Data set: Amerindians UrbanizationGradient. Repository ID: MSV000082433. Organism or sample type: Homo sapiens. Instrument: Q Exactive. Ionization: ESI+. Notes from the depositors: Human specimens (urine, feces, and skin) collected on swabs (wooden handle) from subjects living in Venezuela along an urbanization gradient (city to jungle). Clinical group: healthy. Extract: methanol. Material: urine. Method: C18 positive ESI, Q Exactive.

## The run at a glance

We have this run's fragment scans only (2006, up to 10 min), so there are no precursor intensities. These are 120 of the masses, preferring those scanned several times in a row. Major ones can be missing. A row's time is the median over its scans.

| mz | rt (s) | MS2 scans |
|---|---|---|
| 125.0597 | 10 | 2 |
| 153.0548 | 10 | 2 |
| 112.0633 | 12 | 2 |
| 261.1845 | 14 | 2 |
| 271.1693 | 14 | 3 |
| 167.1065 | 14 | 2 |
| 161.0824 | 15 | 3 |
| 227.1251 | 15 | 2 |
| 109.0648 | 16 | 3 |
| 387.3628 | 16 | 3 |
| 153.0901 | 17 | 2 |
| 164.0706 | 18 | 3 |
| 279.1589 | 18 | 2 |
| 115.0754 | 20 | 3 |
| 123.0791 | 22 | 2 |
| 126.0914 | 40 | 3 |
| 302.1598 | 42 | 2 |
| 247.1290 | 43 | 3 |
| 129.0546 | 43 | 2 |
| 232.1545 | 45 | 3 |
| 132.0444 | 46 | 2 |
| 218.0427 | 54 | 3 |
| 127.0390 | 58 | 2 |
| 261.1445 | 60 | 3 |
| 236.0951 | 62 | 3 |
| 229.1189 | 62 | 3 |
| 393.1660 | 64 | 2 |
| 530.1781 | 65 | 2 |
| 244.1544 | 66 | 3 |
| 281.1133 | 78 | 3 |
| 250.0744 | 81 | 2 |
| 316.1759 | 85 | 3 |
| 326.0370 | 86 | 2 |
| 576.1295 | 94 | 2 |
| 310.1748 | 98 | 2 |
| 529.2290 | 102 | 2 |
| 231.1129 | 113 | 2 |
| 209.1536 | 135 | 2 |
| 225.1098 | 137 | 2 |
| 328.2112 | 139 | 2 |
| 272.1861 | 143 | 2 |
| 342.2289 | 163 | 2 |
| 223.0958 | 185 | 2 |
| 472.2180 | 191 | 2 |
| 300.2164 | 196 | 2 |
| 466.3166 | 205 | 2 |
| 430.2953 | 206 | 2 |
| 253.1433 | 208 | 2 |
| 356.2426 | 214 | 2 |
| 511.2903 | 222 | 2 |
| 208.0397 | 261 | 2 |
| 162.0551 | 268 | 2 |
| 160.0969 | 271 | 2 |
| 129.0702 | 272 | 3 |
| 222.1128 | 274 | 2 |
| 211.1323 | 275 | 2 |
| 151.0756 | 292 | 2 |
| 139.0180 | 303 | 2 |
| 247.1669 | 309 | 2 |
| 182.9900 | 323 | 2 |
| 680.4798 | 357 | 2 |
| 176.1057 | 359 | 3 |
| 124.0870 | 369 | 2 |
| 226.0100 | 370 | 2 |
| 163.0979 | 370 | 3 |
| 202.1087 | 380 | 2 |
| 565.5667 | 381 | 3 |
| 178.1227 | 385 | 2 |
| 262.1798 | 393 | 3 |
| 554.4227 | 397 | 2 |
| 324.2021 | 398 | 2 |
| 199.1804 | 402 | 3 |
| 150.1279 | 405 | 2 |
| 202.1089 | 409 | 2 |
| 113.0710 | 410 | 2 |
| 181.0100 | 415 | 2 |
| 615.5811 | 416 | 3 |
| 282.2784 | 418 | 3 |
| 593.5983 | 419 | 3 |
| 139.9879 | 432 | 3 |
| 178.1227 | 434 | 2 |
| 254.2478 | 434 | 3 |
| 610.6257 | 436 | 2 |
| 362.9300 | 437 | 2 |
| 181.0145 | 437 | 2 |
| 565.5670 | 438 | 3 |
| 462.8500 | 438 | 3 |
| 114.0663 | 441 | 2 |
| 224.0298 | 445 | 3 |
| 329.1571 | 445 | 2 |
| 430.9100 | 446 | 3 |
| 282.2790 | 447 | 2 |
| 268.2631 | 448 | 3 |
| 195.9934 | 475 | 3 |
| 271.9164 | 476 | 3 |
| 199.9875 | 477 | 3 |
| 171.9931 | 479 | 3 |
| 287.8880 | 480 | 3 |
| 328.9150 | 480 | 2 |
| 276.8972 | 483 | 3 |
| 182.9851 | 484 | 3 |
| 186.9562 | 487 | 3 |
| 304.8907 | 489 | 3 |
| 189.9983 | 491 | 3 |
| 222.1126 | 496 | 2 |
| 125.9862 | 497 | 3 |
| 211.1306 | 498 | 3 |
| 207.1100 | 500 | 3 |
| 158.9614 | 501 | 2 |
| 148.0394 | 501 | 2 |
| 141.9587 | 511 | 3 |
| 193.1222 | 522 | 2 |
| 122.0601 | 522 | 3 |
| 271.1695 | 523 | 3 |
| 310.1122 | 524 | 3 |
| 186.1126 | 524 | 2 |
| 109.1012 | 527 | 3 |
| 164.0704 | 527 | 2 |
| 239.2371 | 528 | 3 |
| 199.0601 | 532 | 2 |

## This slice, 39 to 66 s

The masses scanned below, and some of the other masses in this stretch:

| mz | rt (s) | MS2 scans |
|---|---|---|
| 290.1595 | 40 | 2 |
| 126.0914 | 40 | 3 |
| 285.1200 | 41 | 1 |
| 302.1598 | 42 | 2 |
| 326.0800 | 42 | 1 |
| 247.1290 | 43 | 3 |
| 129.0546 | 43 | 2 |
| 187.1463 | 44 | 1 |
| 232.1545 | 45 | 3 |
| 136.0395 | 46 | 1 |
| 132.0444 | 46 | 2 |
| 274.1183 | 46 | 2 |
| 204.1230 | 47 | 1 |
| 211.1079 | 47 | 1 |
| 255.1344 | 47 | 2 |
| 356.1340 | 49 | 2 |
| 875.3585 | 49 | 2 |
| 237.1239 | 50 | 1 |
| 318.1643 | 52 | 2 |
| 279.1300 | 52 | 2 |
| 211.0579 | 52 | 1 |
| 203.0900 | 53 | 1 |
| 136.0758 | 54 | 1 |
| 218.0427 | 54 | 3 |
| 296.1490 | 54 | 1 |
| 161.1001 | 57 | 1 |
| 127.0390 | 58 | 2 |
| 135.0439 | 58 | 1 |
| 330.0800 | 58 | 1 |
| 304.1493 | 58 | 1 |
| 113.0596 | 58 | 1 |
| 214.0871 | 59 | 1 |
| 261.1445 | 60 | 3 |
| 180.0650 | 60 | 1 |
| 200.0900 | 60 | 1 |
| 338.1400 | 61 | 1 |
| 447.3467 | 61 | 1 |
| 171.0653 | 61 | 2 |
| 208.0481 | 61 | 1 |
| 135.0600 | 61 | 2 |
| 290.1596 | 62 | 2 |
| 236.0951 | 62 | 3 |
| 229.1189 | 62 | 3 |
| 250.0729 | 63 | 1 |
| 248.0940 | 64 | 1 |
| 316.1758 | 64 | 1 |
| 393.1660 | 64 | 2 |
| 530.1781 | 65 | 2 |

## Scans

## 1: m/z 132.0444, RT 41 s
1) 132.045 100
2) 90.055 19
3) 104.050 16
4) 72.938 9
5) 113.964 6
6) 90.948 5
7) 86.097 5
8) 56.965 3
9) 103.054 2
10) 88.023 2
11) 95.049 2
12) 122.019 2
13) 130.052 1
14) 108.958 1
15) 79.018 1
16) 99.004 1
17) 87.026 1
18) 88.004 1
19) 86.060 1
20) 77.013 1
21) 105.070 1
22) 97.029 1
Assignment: Losses from the precursor: CO to 104.050. Composition C8H6NO+; not identified further. Another ion of the same compound would help confirm this.

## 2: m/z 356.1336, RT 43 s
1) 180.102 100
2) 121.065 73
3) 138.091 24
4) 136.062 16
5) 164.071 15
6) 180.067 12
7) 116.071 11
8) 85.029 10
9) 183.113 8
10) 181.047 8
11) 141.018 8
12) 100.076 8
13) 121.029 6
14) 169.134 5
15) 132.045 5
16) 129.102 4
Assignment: C16H22NO8+; most likely C16H21NO8 as [M+H]+. No structure assigned. (p = 0.95). Class: Organooxygen compounds.
Chance of each structure for C16H21NO8 [M+H]+: 21% CC(=O)NCCc1ccc(OC2OC(C(=O)O)C(O)C(O)C2O)cc1 (in silico) | 79% none of these

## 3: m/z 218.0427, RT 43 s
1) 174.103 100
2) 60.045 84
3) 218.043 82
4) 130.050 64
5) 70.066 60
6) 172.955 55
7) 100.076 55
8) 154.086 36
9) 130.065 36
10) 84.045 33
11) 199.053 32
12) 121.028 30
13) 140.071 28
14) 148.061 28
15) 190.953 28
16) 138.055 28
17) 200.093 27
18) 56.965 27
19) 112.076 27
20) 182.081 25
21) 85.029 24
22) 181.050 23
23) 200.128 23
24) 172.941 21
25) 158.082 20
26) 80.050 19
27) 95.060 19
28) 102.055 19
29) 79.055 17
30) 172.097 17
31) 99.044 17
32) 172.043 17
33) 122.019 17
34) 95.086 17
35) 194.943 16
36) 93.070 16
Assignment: Composition C9H9NNaO4+; not identified further. Another ion of the same compound would help confirm this.

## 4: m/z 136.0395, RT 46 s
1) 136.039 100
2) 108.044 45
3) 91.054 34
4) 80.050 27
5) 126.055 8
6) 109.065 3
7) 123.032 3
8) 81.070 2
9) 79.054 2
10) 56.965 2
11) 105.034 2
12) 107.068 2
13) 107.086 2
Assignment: Composition C7H6NO2+; not identified further. (p = 0.98)

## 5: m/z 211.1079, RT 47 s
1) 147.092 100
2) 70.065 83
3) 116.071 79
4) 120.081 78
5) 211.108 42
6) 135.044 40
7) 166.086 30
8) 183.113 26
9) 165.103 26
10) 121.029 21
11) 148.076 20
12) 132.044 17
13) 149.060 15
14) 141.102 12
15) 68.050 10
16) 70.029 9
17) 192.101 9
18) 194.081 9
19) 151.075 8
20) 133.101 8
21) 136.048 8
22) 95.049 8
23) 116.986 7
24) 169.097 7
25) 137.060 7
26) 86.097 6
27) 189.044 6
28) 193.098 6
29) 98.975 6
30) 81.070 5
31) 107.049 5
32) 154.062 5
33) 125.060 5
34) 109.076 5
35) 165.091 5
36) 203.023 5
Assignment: C10H15N2O3+; most likely C10H14N2O3 as [M+H]+. No structure assigned. (p = 0.83) Class: Carboxylic acids and derivatives.

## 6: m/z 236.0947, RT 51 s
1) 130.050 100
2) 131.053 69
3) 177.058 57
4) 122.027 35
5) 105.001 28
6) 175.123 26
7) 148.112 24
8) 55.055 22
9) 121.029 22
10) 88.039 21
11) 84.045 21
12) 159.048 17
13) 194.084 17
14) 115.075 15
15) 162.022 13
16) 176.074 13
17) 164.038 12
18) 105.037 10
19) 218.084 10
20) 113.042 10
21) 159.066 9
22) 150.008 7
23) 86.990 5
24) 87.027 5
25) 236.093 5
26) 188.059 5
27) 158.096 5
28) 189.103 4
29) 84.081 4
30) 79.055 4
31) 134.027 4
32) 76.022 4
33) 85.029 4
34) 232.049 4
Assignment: C9H18NO4S+; most likely C9H17NO4S as [M+H]+. No structure assigned. (p = 0.97). Class: Carboxylic acids and derivatives.
Chance of each structure for C9H17NO4S [M+H]+: 12% 2-acetamido-3-(4-hydroxybutan-2-ylsulfanyl)propanoic acid, CC(=O)NC(CSC(C)CCO)C(=O)O | 5% CC(=O)NC(CSCC(C)CO)C(=O)O | 83% none of these

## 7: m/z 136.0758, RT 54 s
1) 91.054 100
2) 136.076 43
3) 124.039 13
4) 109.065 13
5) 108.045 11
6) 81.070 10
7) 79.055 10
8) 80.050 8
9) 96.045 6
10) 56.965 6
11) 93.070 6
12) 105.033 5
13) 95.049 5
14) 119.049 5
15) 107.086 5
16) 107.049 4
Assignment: Composition C8H10NO+; not identified further. (p = 1.00)

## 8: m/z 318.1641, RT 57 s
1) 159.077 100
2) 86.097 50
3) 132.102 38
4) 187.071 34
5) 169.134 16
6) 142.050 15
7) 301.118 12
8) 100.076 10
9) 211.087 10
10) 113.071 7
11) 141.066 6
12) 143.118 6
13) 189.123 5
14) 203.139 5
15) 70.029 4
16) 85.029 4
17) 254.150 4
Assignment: C13H24N3O6+; most likely C13H23N3O6 as [M+H]+. No structure assigned. (p = 0.94)

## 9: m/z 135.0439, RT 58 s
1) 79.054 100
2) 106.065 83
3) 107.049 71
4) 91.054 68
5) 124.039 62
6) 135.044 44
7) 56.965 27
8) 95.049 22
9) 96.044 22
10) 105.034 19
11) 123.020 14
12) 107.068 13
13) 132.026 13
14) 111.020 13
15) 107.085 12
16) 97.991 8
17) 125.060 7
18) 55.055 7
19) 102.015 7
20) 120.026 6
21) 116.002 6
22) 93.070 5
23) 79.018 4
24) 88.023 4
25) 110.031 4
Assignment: Composition C8H7O2+; not identified further. May be an in-source fragment. (p = 0.94)

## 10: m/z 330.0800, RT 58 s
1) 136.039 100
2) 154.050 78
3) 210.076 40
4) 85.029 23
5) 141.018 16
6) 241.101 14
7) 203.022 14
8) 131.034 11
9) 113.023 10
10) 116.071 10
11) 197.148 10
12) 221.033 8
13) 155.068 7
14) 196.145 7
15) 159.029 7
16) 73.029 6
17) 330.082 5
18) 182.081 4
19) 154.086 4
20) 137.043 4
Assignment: C13H16NO9+; most likely C13H15NO9 as [M+H]+. No structure assigned. (p = 0.94) Class: Organooxygen compounds.

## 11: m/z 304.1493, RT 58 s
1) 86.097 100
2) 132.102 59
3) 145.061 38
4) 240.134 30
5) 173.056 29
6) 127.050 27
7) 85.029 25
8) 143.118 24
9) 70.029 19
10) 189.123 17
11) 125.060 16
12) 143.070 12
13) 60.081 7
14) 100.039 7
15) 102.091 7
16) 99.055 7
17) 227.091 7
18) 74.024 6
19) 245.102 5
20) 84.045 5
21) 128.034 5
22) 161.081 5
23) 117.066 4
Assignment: C12H22N3O6+; most likely C12H21N3O6 as [M+H]+. No structure assigned. (p = 0.97). Class: Polypeptides.
Chance of each structure for C12H21N3O6 [M+H]+: 16% Asp-Gly-Leu, CC(C)CC(NC(=O)CNC(=O)C(N)CC(=O)O)C(=O)O | 9% Asp-Gly-Ile, CCC(C)C(NC(=O)CNC(=O)C(N)CC(=O)O)C(=O)O | 75% none of these

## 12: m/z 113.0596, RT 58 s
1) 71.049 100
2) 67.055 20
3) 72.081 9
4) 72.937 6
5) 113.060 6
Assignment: Composition C6H9O2+; not identified further. May be an in-source fragment. (p = 1.00)

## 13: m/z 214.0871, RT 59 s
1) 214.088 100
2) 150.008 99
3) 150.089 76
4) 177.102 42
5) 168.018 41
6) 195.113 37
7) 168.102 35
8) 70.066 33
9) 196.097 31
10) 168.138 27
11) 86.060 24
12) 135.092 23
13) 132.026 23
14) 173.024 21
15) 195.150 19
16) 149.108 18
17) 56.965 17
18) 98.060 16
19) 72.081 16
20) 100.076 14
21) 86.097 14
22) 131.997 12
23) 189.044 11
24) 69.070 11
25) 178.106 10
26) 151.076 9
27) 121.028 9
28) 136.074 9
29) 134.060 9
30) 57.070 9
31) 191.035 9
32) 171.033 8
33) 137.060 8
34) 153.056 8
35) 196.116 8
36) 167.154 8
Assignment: Ion formula probably C8H17NNaO2S+. Another ion of the same compound would help confirm this.

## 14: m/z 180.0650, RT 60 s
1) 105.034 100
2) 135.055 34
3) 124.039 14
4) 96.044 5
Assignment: Best structure, with high confidence: Hippuric acid, O=C(O)CNC(=O)c1ccccc1 (C9H9NO3, [M+H]+). (p = 0.91). Class: Benzene and substituted derivatives.
Chance of each structure for C9H9NO3 [M+H]+: 91% Hippuric acid, O=C(O)CNC(=O)c1ccccc1 | 9% none of these

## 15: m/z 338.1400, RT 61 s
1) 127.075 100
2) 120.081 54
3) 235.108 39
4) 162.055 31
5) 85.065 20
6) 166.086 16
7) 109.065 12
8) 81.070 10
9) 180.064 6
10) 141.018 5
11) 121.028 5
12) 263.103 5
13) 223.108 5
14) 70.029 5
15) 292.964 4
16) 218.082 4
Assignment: By mass alone: 120.081 C8H10N+, 85.065 C5H9O+, 81.070 C6H9+. Commonly read as 120.081 (phenylalanine immonium), though other structures fit. No confident formula. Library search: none.

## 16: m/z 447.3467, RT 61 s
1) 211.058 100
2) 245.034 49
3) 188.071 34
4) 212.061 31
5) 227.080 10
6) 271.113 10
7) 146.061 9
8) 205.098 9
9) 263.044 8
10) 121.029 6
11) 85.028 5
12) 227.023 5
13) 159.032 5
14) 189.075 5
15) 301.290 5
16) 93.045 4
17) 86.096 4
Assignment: Ion formula probably C28H47O4+. A better scan would help confirm this. Much of the strong signal is not assigned to this ion.

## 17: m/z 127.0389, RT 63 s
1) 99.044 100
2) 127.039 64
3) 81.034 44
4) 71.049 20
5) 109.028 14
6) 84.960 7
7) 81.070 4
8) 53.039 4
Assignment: Composition C6H7O3+; not identified further. (p = 1.00)

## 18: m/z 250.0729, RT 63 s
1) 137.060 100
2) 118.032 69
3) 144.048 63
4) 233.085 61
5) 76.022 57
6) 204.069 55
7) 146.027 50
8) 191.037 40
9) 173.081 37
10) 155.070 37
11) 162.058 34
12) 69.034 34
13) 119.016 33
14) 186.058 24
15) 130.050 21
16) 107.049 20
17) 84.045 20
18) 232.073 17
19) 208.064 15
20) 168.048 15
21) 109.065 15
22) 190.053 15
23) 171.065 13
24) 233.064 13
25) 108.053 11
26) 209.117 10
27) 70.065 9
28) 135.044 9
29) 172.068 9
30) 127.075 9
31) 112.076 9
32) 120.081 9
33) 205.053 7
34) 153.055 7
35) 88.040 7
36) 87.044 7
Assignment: C9H16NO5S+; most likely C9H15NO5S as [M+H]+. No structure assigned. (p = 0.95). Class: Carboxylic acids and derivatives.
Chance of each structure for C9H15NO5S [M+H]+: 15% CC(=O)NC(CSCC(C)C(=O)O)C(=O)O | 10% 3-[(2R)-2-acetamido-2-carboxyethyl]sulfanylbutanoic acid, CC(=O)NC(CSC(C)CC(=O)O)C(=O)O | 75% none of these

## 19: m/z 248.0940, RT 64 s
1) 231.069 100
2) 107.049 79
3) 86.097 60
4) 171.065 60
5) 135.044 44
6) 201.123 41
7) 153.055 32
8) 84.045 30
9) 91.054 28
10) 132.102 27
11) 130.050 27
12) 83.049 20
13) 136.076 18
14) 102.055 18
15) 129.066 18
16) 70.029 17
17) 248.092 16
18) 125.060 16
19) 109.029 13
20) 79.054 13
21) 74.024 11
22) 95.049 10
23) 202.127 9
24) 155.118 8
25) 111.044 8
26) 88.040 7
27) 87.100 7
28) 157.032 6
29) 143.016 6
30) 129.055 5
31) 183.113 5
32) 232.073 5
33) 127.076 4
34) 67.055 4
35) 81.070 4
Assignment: Composition C10H18NO4S+; not identified further. (p = 0.97)

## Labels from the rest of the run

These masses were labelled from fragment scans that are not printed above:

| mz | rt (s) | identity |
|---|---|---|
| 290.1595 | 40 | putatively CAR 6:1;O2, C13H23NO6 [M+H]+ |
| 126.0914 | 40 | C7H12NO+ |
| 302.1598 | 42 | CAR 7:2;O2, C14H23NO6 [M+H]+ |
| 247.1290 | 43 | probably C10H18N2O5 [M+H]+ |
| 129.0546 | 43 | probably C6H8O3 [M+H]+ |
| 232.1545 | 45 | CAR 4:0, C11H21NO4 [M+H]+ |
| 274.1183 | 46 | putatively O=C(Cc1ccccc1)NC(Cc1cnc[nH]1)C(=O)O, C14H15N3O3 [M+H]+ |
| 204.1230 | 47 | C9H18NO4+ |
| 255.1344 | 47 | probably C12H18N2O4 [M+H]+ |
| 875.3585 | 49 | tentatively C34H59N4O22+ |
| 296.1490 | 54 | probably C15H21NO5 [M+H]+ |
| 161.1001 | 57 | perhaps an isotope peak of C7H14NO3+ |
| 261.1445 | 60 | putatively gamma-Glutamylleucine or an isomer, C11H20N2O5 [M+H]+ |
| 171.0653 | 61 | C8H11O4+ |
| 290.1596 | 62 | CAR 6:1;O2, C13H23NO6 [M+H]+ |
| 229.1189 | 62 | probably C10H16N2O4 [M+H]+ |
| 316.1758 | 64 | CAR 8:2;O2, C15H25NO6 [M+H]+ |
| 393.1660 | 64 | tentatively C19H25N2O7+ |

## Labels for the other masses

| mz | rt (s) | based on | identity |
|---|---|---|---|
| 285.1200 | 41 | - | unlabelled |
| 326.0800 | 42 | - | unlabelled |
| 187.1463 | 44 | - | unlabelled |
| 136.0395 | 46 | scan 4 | C7H6NO2+ |
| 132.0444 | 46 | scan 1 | probably C8H6NO+ |
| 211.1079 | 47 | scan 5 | probably C10H14N2O3 [M+H]+ |
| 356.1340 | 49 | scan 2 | probably C16H21NO8 [M+H]+ |
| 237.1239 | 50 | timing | probably [M+H-H2O]+ of the molecule that gives 255.1344 (C12H18N2O4) |
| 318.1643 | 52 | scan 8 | probably C13H23N3O6 [M+H]+ |
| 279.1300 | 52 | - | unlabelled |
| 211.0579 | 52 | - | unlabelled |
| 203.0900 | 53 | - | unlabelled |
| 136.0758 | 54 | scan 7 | C8H10NO+ |
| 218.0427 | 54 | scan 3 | probably C9H9NNaO4+ |
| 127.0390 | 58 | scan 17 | C6H7O3+ |
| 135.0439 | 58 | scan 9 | C8H7O2+ |
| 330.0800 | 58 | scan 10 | probably C13H15NO9 [M+H]+ |
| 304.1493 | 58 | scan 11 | probably C12H21N3O6 [M+H]+ |
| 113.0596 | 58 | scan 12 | C6H9O2+ |
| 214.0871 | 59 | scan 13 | tentatively C8H17NNaO2S+ |
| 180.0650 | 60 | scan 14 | Hippuric acid, C9H9NO3 [M+H]+ |
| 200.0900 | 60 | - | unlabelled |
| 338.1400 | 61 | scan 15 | unlabelled |
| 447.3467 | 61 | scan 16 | tentatively C28H47O4+ (the spectrum may be mixed) |
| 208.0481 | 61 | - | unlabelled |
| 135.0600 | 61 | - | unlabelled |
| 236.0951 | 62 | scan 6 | probably C9H17NO4S [M+H]+ |
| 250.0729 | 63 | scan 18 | probably C9H15NO5S [M+H]+ |
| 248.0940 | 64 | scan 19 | C10H18NO4S+ |
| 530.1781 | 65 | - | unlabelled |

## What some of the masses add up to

- At 47 s, 2 masses probably come from one molecule, C12H18N2O4: 255.1344 [M+H]+ and 237.1239 [M+H-H2O]+.